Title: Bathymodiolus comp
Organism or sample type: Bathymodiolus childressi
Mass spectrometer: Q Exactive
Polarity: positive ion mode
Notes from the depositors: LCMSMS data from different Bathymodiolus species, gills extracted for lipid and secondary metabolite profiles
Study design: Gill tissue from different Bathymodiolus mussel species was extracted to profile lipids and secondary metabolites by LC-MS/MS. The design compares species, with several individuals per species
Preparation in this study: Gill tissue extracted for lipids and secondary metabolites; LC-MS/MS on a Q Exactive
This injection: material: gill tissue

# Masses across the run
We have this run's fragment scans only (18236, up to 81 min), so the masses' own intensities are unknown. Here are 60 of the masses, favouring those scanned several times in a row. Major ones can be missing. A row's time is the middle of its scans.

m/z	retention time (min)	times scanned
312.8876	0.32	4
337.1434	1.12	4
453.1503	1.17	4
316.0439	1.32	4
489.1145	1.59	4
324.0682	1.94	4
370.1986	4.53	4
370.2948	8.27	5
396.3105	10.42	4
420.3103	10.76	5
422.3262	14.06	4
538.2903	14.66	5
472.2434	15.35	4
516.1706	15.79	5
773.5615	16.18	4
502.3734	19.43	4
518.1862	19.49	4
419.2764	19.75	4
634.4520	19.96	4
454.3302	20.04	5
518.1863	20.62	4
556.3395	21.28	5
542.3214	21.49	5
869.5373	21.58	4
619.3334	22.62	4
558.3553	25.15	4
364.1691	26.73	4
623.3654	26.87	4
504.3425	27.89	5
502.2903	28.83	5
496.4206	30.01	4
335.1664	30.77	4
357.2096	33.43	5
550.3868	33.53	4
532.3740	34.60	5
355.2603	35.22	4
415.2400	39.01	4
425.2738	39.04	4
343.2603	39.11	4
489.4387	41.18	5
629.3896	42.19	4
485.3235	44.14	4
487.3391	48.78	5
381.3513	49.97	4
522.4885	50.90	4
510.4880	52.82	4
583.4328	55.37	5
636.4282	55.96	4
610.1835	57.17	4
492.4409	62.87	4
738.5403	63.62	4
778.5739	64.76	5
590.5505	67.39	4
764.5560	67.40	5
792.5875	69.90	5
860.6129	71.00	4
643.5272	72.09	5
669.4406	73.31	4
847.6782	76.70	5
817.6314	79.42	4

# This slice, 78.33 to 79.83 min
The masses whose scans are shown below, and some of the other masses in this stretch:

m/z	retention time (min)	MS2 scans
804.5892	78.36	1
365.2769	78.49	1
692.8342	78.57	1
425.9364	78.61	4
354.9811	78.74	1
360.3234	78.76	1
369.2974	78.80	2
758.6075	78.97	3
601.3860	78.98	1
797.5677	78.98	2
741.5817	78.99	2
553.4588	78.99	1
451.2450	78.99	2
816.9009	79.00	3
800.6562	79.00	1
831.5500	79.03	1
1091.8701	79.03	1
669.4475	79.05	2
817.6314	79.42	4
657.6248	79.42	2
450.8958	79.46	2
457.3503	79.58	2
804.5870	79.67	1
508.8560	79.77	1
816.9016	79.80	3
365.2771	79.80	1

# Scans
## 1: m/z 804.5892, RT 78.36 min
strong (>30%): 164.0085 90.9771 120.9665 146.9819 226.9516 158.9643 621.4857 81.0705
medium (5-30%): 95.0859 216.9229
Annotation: Ion formula probably C45H84NNaO7P+.
Peaks: 81.0705 C6H9+; 95.0859 C7H11+; 146.9819 C2H5NaO4P+; 164.0085 C2H8NNaO4P+

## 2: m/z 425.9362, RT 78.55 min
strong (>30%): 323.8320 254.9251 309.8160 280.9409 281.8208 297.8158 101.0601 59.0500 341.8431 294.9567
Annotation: Likely inorganic or metal-containing ion.

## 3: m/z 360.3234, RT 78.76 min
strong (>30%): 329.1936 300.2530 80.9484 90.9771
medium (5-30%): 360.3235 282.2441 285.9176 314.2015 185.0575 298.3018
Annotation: No annotation.

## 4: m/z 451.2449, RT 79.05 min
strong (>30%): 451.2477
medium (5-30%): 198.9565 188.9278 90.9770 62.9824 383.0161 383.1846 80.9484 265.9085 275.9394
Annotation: Losses from the precursor: C5H8 to 383.1846.

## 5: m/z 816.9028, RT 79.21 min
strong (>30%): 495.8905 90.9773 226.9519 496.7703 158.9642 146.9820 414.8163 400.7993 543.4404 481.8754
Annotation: Not annotated.

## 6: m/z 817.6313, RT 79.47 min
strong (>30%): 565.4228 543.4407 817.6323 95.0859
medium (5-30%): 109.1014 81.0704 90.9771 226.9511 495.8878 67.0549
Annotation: Ion formula probably C51H86NaO6+.
Peaks: 67.0549 C5H7+; 81.0704 C6H9+; 95.0859 C7H11+; 109.1014 C8H13+; 565.4228 C35H58NaO4+; 817.6323 C51H86NaO6+ precursor

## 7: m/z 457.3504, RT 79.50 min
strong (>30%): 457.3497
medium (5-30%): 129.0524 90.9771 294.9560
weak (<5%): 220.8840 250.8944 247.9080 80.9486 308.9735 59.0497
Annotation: Fragments with one fitting formula: 59.0497 C3H7O+.

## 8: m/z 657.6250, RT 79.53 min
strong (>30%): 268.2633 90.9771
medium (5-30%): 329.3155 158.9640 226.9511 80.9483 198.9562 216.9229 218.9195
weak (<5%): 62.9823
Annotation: Ion formula probably C38H81N4O4+.

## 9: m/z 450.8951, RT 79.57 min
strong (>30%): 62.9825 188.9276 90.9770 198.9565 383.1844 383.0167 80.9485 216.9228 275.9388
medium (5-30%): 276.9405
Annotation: Likely inorganic or metal-containing ion.

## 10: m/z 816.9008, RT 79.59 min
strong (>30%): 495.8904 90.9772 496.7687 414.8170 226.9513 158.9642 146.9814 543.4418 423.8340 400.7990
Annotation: Not annotated.

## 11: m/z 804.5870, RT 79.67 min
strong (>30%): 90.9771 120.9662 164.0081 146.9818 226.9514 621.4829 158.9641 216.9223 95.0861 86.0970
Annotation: Ion formula probably C45H84NNaO7P+.

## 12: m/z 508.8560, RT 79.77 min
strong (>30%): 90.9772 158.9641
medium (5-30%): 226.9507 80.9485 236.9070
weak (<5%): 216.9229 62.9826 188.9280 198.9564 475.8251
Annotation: Likely inorganic or metal-containing ion.

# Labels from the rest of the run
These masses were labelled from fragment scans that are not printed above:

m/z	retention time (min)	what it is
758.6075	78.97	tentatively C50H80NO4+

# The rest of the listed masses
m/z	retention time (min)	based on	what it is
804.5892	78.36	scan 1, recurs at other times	tentatively C45H84NNaO7P+ (perhaps background, or a peak's tail)
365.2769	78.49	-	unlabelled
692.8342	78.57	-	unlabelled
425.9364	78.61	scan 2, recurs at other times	probably an inorganic or metal-containing ion (perhaps background, or a peak's tail)
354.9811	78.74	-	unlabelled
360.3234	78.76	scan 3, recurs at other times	unlabelled (perhaps background, or a peak's tail)
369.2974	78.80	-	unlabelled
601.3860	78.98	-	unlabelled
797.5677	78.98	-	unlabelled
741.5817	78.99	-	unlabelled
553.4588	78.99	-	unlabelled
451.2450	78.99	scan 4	unlabelled
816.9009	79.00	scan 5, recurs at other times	unlabelled (perhaps background, or a peak's tail)
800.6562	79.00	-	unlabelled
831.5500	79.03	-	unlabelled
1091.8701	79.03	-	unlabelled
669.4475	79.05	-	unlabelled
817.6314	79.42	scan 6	tentatively C51H86NaO6+
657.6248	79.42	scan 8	tentatively C38H81N4O4+
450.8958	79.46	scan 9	probably an inorganic or metal-containing ion
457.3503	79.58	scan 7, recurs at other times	unlabelled (perhaps background, or a peak's tail)
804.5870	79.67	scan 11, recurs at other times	tentatively C45H84NNaO7P+ (perhaps background, or a peak's tail)
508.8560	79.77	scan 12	probably an inorganic or metal-containing ion
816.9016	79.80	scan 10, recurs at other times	unlabelled (perhaps background, or a peak's tail)
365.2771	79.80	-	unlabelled